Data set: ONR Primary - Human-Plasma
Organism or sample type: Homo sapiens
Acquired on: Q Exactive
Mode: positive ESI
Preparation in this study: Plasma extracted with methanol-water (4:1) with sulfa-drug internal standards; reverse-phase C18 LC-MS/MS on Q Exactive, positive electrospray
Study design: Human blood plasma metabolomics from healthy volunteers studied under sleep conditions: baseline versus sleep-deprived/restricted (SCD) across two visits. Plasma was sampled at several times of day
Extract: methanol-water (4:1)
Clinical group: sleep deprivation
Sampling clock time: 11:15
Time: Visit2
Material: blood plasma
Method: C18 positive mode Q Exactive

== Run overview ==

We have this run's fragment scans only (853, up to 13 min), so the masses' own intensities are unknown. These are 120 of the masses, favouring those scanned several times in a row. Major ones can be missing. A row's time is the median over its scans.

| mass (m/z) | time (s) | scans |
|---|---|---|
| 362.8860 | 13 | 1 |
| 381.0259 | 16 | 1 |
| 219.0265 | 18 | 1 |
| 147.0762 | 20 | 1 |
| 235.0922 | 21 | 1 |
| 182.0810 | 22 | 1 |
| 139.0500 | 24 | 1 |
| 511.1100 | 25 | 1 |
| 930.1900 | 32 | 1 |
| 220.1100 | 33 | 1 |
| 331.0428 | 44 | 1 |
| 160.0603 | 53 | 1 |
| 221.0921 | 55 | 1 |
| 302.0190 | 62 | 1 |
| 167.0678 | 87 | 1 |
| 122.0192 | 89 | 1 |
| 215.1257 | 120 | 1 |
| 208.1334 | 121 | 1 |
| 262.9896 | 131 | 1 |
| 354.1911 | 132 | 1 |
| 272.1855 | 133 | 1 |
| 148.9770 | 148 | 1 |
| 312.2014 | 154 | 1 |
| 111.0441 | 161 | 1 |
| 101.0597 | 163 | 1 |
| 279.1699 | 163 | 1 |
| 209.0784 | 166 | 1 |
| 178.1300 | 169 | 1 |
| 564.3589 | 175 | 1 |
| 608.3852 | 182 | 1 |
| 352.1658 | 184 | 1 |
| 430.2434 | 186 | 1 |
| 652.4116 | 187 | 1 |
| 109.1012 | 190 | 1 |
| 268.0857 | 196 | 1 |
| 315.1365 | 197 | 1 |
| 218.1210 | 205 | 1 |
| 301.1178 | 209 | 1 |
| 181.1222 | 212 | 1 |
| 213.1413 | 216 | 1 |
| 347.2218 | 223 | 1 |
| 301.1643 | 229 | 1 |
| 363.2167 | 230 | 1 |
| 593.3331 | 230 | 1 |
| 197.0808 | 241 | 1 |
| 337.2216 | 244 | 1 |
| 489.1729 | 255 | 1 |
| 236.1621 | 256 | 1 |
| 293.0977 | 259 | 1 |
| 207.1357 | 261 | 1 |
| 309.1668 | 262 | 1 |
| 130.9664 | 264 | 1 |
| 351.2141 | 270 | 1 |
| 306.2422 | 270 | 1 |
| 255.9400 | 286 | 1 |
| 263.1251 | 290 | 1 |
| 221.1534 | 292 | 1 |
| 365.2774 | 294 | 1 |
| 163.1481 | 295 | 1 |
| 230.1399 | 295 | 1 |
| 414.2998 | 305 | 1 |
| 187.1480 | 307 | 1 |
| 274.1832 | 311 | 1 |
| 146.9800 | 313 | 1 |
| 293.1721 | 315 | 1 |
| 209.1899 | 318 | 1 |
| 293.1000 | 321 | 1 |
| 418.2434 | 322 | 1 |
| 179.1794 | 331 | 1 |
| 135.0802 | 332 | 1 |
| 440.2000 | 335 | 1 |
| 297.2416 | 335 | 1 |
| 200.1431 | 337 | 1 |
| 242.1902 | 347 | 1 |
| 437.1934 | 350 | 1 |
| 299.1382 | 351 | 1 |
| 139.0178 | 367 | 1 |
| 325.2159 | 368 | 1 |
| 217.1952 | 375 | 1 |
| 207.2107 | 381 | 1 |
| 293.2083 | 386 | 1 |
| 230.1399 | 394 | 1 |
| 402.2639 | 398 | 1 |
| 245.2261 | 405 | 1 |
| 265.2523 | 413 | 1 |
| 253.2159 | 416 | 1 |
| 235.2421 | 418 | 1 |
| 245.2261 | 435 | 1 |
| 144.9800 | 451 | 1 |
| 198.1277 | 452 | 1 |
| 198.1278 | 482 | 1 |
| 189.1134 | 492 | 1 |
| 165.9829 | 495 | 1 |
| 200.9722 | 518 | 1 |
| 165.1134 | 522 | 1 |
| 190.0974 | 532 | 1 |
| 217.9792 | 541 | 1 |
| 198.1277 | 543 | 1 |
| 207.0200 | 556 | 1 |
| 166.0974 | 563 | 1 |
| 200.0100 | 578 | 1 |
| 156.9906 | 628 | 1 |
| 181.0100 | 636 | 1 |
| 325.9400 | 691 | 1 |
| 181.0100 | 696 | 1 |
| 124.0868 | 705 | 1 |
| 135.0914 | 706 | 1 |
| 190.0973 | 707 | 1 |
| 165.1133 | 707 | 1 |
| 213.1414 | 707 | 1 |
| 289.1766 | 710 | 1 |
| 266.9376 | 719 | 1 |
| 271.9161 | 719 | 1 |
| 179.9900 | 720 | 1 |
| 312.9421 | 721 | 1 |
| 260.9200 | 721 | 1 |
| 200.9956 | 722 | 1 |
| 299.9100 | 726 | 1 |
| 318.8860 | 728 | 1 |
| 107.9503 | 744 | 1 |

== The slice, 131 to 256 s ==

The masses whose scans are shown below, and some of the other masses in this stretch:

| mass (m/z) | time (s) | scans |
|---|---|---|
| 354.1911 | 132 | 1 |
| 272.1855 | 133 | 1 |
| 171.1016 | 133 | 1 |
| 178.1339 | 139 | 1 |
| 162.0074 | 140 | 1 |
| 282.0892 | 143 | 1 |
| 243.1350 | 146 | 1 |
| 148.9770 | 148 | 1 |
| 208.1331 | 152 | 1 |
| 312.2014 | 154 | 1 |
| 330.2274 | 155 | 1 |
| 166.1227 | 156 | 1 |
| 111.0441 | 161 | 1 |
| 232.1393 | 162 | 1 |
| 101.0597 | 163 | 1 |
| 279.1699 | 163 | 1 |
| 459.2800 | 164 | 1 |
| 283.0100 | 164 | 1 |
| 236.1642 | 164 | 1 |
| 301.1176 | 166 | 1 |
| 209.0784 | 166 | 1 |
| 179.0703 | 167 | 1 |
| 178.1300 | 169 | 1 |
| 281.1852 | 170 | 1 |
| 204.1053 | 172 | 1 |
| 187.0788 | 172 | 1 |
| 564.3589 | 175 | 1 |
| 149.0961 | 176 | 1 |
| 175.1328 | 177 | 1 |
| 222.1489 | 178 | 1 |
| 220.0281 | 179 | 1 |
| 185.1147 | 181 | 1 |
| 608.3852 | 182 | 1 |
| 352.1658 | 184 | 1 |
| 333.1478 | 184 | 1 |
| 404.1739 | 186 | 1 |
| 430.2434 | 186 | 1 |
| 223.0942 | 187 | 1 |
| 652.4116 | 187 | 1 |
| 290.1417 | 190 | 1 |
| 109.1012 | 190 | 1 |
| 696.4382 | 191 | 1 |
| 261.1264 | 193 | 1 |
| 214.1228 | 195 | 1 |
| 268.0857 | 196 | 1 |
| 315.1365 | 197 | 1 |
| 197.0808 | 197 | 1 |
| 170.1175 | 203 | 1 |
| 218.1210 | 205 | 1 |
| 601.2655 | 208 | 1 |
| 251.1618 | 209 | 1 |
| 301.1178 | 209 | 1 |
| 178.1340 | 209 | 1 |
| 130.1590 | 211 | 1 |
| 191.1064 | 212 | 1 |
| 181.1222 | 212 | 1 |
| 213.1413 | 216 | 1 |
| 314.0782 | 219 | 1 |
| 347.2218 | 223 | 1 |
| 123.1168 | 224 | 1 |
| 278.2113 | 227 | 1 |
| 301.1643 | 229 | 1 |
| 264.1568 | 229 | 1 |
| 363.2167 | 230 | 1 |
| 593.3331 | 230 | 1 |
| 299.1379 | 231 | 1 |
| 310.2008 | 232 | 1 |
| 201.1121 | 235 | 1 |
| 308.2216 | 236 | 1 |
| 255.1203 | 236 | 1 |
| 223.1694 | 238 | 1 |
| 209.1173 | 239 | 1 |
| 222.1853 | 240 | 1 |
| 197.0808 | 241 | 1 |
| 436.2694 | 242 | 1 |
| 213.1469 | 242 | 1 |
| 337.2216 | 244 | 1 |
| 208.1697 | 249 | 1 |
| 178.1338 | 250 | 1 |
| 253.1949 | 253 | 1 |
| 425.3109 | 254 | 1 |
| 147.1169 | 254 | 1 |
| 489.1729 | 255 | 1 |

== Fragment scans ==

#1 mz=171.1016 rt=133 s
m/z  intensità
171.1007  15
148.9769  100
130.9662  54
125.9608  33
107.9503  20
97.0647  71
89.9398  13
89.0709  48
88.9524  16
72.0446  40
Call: Composition C9H15O3+; not identified further. A better scan would help confirm this. Much of the strong signal is not assigned to this ion.

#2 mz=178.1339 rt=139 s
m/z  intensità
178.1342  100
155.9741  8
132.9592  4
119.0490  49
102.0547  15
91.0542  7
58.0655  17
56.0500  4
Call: Tentative composition C10H16N3+. Possibly formed in the source.

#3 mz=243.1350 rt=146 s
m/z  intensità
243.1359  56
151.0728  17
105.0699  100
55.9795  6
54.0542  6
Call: Ion C14H20NaO2+, likely [M+Na]+ of C14H20O2; structure open. Confidence 0.74.
Possible structures for C14H20O2 [M+Na]+ (probability):
  0.49 2-Phenylethyl hexanoate, CCCCCC(=O)OCCc1ccccc1
  0.51 other
Assigned peaks:
  105.0699 C8H9+
  151.0728 C7H12NaO2+
  243.1359 C14H20NaO2+ (precursor)

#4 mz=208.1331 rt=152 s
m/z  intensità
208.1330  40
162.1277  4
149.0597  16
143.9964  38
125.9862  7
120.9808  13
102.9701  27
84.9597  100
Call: Tentative composition C12H18NO2+. Much of the strong signal is not assigned to this ion.

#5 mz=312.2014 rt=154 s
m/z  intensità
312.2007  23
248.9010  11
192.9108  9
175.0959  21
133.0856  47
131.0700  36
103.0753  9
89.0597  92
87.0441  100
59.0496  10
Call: [M+NH4]+ of C13H26O7; best candidate, uncertain: COCCOCCOCCOCCOCCC(=O)OC. Confidence 0.52.
Possible structures for C13H26O7 [M+NH4]+ (probability):
  0.52 COCCOCCOCCOCCOCCC(=O)OC
  0.07 COCCOCCOCCOCCOCCOCC=O
  0.41 other
Assigned peaks:
  59.0496 C3H7O+
  87.0441 C4H7O2+
  89.0597 C4H9O2+
  103.0753 C5H11O2+
  131.0700 C6H11O3+
  133.0856 C6H13O3+
  312.2007 C13H30NO7+ (precursor)

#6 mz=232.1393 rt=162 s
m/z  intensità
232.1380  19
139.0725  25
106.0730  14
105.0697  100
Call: Tentative composition C11H15N6+. The selected precursor is its M+1 isotope peak. Confidence 0.62.

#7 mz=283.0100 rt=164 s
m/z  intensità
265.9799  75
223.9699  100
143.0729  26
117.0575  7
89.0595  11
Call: Tentative composition C11H12BrN2O2+. Confidence 0.80.
Assigned peaks:
  143.0729 C10H9N+•
  223.9699 C9H7BrNO+

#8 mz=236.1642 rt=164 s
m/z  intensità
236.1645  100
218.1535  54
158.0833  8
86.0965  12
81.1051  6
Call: Ion C14H22NO2+, likely [M+H]+ of C14H21NO2; structure open. Confidence 0.82.
Assigned peaks:
  86.0965 C5H12N+
  218.1535 C14H20NO+
  236.1645 C14H22NO2+ (precursor)

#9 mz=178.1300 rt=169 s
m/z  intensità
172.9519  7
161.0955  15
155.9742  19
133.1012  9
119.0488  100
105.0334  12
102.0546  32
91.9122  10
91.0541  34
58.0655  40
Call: Low-mass fragments fit 58.0655 C3H8N+.

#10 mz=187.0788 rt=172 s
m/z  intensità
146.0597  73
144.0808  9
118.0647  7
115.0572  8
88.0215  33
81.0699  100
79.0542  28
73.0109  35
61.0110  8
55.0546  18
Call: Tentative composition C9H15O2S+. This ion alone may not settle the call. Confidence 0.89.
Assigned peaks:
  55.0546 C4H7+
  61.0110 C2H5S+
  73.0109 C3H5S+
  79.0542 C6H7+
  81.0699 C6H9+
  115.0572 C6H11S+

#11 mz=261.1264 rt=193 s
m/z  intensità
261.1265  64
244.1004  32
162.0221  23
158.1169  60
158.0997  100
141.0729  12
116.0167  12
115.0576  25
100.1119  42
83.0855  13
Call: Tentatively 2-[(2-pentyl-1,3-thiazolidine-4-carbonyl)amino]acetic acid, CCCCCC1NC(C(=O)NCC(=O)O)CS1 or a related isomer (C11H20N2O3S, [M+H]+). Confidence 0.66. Class: Carboxylic acids and derivatives.
Assigned peaks:
  83.0855 C6H11+
  100.1119 C6H14N+
  115.0576 C6H11S+
  116.0167 C4H6NOS+
  141.0729 C8H13S+
  158.0997 C8H16NS+
  158.1169 C8H16NO2+
  162.0221 C5H8NO3S+
  244.1004 C11H18NO3S+
  261.1265 C11H21N2O3S+ (precursor)

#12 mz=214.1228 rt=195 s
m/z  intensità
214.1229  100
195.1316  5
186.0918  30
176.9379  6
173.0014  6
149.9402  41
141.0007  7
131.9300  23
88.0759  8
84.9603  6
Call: Neutral losses: C2H4 to 186.0918.

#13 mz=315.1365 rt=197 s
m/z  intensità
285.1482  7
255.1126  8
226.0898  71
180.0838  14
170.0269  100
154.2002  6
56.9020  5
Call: Ranked ion formulas (unconfirmed): C14H23N2O4S+ 0.30.

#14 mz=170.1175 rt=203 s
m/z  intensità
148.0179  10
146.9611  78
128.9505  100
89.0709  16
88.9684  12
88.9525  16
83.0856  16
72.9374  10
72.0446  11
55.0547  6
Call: Composition C9H16NO2+; not identified further. Much of the strong signal is not assigned to this ion.

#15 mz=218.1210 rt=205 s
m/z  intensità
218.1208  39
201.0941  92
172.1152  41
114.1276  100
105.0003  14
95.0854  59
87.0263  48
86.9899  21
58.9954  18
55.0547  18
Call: Ion C10H20NO2S+, likely [M+H]+ of C10H19NO2S; structure open. Confidence 1.00.
Possible structures for C10H19NO2S [M+H]+ (probability):
  0.38 2-hexyl-1,3-thiazolidine-4-carboxylic acid, CCCCCCC1NC(C(=O)O)CS1
  0.62 other
Assigned peaks:
  55.0547 C4H7+
  58.9954 C2H3S+
  86.9899 C3H3OS+
  87.0263 C4H7S+
  95.0854 C7H11+
  105.0003 C3H5O2S+
  114.1276 C7H16N+
  172.1152 C9H18NS+
  201.0941 C10H17O2S+
  218.1208 C10H20NO2S+ (precursor)

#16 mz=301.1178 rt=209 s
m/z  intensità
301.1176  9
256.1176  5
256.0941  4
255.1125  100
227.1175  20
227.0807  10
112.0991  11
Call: Composition C16H17N2O4+; not identified further. Confidence 1.00.
Assigned peaks:
  227.0807 C13H11N2O2+
  227.1175 C14H15N2O+
  255.1125 C15H15N2O2+
  301.1176 C16H17N2O4+ (precursor)

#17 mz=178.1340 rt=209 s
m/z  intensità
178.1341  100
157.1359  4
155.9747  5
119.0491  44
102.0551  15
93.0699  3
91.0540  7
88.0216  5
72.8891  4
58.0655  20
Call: Tentative composition C10H16N3+. This spectrum alone may not be enough to confirm it.

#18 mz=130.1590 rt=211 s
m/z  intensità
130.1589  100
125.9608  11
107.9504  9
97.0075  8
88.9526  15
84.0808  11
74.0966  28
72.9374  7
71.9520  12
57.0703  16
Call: Composition C8H20N+; not identified further.

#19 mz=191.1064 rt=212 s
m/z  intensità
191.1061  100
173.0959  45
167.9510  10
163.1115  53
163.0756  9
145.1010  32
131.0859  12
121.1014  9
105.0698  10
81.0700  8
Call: Composition C12H15O2+; not identified further. Confidence 1.00.
Assigned peaks:
  81.0700 C6H9+
  105.0698 C8H9+
  121.1014 C9H13+
  131.0859 C10H11+
  145.1010 C11H13+
  163.0756 C10H11O2+
  163.1115 C11H15O+
  173.0959 C12H13O+
  191.1061 C12H15O2+ (precursor)

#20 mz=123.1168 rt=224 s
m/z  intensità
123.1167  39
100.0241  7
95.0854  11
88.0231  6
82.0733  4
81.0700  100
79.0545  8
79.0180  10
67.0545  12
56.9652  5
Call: Composition C9H15+; not identified further. Confidence 1.00.
Assigned peaks:
  67.0545 C5H7+
  79.0545 C6H7+
  81.0700 C6H9+
  95.0854 C7H11+
  123.1167 C9H15+ (precursor)

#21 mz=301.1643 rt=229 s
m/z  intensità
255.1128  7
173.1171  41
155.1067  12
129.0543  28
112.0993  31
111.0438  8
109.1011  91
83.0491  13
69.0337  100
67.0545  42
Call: Composition C15H25O6+; not identified further. Confidence 0.97.
Assigned peaks:
  67.0545 C5H7+
  69.0337 C4H5O+
  83.0491 C5H7O+
  109.1011 C8H13+
  111.0438 C6H7O2+
  129.0543 C6H9O3+
  155.1067 C9H15O2+
  173.1171 C9H17O3+

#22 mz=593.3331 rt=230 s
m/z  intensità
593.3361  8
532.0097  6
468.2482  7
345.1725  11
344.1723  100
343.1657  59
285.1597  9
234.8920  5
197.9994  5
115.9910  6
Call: Ion C33H45N4O6+, likely [M+H]+ of C33H44N4O6; structure open. Confidence 0.72. Class: Tetrapyrroles and derivatives.
Possible structures for C33H44N4O6 [M+H]+ (probability):
  0.16 CCC1=C(C)C(Cc2[nH]c(C=C3N=C(CC4NC(=O)C(C)C4CC)C(C)=C3CCC(=O)O)c(CCC(=O)O)c2C)NC1=O (in silico)
  0.84 other
Assigned peaks:
  285.1597 C17H21N2O2+
  343.1657 C19H23N2O4+
  344.1723 C19H24N2O4+•
  468.2482 C26H34N3O5+
  593.3361 C33H45N4O6+ (precursor)

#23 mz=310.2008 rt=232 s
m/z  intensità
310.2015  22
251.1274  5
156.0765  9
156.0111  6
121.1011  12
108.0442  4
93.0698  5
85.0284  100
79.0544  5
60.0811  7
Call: Lipid: CAR 10:3 (C17H27NO4, [M+H]+).
Assigned peaks:
  60.0811 C3H10N+
  79.0544 C6H7+
  85.0284 C4H5O2+
  93.0698 C7H9+
  108.0442 C6H6NO+
  121.1011 C9H13+
  251.1274 C14H19O4+
  310.2015 C17H28NO4+ (precursor)

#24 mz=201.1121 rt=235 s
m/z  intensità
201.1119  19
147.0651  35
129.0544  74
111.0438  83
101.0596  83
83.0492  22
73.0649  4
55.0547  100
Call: Composition C10H17O4+; not identified further. Confidence 1.00.
Assigned peaks:
  55.0547 C4H7+
  73.0649 C4H9O+
  83.0492 C5H7O+
  101.0596 C5H9O2+
  111.0438 C6H7O2+
  129.0544 C6H9O3+
  147.0651 C6H11O4+
  201.1119 C10H17O4+ (precursor)

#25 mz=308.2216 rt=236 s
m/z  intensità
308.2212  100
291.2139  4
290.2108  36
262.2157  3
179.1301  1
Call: Ion C18H30NO3+, likely [M+H]+ of C18H29NO3; structure open. Confidence 0.99.
Possible structures for C18H29NO3 [M+H]+ (probability):
  0.06 1-hydroxy-12-(5-hydroxy-6-methylpyridin-2-yl)dodecan-6-one, Cc1nc(CCCCCCC(=O)CCCCCO)ccc1O
  0.04 12-(4-hydroxyanilino)dodecanoic acid, O=C(O)CCCCCCCCCCCNc1ccc(O)cc1
  0.03 O=C(O)CC1(CN2CC3(CCCCC3)CC2=O)CCCCC1
  0.87 other
Assigned peaks:
  262.2157 C17H28NO+
  290.2108 C18H28NO2+
  308.2212 C18H30NO3+ (precursor)

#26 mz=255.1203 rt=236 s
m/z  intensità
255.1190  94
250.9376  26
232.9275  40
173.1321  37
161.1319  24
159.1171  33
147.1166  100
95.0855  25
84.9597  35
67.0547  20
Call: Likely inorganic or metal-containing ion. A better scan would help confirm this. Confidence 0.78.

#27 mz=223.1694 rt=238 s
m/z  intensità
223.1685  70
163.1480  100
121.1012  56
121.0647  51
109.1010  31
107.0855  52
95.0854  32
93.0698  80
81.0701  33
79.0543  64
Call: Composition C14H23O2+; not identified further. Confidence 1.00.
Assigned peaks:
  79.0543 C6H7+
  81.0701 C6H9+
  93.0698 C7H9+
  95.0854 C7H11+
  107.0855 C8H11+
  109.1010 C8H13+
  121.0647 C8H9O+
  121.1012 C9H13+
  163.1480 C12H19+
  223.1685 C14H23O2+ (precursor)

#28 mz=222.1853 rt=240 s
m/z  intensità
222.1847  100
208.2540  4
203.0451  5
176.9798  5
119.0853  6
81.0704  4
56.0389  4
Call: Composition C14H24NO+; not identified further.

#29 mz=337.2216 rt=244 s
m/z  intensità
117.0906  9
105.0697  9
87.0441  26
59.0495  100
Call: Ion C16H33O7+, likely [M+H]+ of C16H32O7; structure open. Confidence 0.71.
Possible structures for C16H32O7 [M+H]+ (probability):
  0.14 CC(O)COC(C)COC(C)COC(C)COC(C)COC=O (in silico)
  0.86 other
Assigned peaks:
  59.0495 C3H7O+
  87.0441 C4H7O2+
  105.0697 C8H9+
  117.0906 C6H13O2+

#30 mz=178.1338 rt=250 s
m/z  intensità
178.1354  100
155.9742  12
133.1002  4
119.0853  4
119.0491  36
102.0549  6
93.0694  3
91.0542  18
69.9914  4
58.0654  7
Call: Low-mass fragments fit 119.0853 C9H11+, 93.0694 C7H9+, 91.0542 C7H7+, 58.0654 C3H8N+. Commonly read as 91.0542 (benzyl or tropylium), though other structures fit.

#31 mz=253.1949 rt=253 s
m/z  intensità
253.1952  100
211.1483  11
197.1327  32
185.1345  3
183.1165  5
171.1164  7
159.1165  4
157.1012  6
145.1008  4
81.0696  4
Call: Composition C19H25+; not identified further. Confidence 1.00.
Assigned peaks:
  81.0696 C6H9+
  145.1008 C11H13+
  157.1012 C12H13+
  159.1165 C12H15+
  171.1164 C13H15+
  183.1165 C14H15+
  197.1327 C15H17+
  211.1483 C16H19+
  253.1952 C19H25+ (precursor)

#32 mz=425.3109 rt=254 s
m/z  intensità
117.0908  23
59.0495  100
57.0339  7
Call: PPG (7), CC(O)COC(C)COC(C)COC(C)COC(C)COC(C)COC(C)CO; C21H44O8, [M+H]+. No standard was run. Confidence 0.98. Class: Organooxygen compounds.
Possible structures for C21H44O8 [M+H]+ (probability):
  0.98 PPG (7), CC(O)COC(C)COC(C)COC(C)COC(C)COC(C)COC(C)CO
  0.02 other
Assigned peaks:
  57.0339 C3H5O+
  59.0495 C3H7O+
  117.0908 C6H13O2+

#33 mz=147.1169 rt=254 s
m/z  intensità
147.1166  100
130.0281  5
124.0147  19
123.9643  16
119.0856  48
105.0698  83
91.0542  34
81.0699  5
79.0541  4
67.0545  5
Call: Composition C11H15+; not identified further. Confidence 1.00.
Assigned peaks:
  67.0545 C5H7+
  79.0541 C6H7+
  81.0699 C6H9+
  91.0542 C7H7+
  105.0698 C8H9+
  119.0856 C9H11+
  147.1166 C11H15+ (precursor)

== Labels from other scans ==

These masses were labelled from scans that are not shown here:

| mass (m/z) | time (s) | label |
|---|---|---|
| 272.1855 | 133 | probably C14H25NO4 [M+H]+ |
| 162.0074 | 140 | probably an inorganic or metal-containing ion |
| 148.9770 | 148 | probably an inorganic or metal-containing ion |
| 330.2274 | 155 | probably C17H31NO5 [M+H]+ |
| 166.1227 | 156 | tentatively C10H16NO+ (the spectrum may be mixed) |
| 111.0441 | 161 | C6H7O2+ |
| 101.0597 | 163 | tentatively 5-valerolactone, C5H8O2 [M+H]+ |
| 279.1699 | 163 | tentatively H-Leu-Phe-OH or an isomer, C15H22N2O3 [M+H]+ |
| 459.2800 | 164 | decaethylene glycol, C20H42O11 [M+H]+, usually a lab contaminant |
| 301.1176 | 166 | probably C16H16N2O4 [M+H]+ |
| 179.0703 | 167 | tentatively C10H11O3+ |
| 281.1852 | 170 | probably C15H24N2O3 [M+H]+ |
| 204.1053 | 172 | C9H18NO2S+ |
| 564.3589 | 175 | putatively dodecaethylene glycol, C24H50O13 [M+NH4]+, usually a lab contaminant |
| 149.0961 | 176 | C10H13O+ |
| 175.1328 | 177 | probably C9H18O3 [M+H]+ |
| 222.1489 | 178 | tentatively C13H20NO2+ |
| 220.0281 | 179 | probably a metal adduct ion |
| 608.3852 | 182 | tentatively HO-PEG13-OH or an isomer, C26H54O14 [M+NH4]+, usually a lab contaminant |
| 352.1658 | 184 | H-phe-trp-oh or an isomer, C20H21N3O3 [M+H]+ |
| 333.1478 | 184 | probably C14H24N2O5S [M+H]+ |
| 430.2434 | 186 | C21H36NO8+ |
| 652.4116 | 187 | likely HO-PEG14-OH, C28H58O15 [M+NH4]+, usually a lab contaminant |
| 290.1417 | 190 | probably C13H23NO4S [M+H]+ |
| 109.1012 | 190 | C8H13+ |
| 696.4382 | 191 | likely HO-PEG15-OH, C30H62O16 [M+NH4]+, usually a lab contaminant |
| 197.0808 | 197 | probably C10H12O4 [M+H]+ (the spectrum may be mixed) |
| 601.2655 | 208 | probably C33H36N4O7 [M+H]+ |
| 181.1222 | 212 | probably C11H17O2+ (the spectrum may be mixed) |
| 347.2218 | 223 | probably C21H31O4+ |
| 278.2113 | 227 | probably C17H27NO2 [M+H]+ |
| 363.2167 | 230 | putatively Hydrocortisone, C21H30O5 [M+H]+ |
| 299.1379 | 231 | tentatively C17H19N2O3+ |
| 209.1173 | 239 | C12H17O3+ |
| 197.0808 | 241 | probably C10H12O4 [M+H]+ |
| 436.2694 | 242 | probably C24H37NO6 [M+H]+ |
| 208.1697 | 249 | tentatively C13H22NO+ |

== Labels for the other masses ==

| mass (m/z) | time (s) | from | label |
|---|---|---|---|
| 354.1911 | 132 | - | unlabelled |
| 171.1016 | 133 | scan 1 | probably C9H15O3+ (the spectrum may be mixed) |
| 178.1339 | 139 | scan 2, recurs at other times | tentatively C10H16N3+ (perhaps background, or a peak's tail) |
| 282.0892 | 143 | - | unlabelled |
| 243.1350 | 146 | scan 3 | probably C14H20O2 [M+Na]+ |
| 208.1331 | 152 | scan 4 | tentatively C12H18NO2+ (the spectrum may be mixed) |
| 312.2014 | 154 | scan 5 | tentatively COCCOCCOCCOCCOCCC(=O)OC, C13H26O7 [M+NH4]+, usually a lab contaminant |
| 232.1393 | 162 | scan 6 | perhaps an isotope peak of C11H15N6+ |
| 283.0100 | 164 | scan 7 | tentatively C11H12BrN2O2+ |
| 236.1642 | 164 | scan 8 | probably C14H21NO2 [M+H]+ |
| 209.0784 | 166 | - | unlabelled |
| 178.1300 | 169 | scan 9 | unlabelled |
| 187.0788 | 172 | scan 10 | tentatively C9H15O2S+ |
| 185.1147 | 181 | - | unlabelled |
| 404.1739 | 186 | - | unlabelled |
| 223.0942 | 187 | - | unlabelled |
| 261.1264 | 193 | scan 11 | tentatively 2-[(2-pentyl-1,3-thiazolidine-4-carbonyl)amino]acetic acid or an isomer, C11H20N2O3S [M+H]+ |
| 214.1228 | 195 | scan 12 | unlabelled |
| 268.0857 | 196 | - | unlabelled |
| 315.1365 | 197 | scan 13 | unlabelled |
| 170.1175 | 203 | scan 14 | probably C9H16NO2+ (the spectrum may be mixed) |
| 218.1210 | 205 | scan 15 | probably C10H19NO2S [M+H]+ |
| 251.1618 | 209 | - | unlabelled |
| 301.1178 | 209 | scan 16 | C16H17N2O4+ |
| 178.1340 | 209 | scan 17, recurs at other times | tentatively C10H16N3+ (perhaps background, or a peak's tail) |
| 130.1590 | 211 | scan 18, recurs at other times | probably C8H20N+ (perhaps background, or a peak's tail) |
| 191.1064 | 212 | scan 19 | C12H15O2+ |
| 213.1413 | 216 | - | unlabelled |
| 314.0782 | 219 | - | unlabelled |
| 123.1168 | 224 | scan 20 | C9H15+ |
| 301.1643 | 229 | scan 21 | C15H25O6+ |
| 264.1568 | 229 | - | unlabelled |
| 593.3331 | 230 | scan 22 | probably C33H44N4O6 [M+H]+ |
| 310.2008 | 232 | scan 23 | CAR 10:3, C17H27NO4 [M+H]+ |
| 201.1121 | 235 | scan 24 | C10H17O4+ |
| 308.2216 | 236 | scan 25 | probably C18H29NO3 [M+H]+ |
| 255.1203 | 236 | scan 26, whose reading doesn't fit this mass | unlabelled |
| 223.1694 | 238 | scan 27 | C14H23O2+ |
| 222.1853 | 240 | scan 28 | probably C14H24NO+ |
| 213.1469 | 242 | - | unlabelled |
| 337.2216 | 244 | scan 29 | probably C16H32O7 [M+H]+ |
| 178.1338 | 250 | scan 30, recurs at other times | unlabelled (perhaps background, or a peak's tail) |
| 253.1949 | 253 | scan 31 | C19H25+ |
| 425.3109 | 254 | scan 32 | PPG (7), C21H44O8 [M+H]+, usually a lab contaminant |
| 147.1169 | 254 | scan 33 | C11H15+ |
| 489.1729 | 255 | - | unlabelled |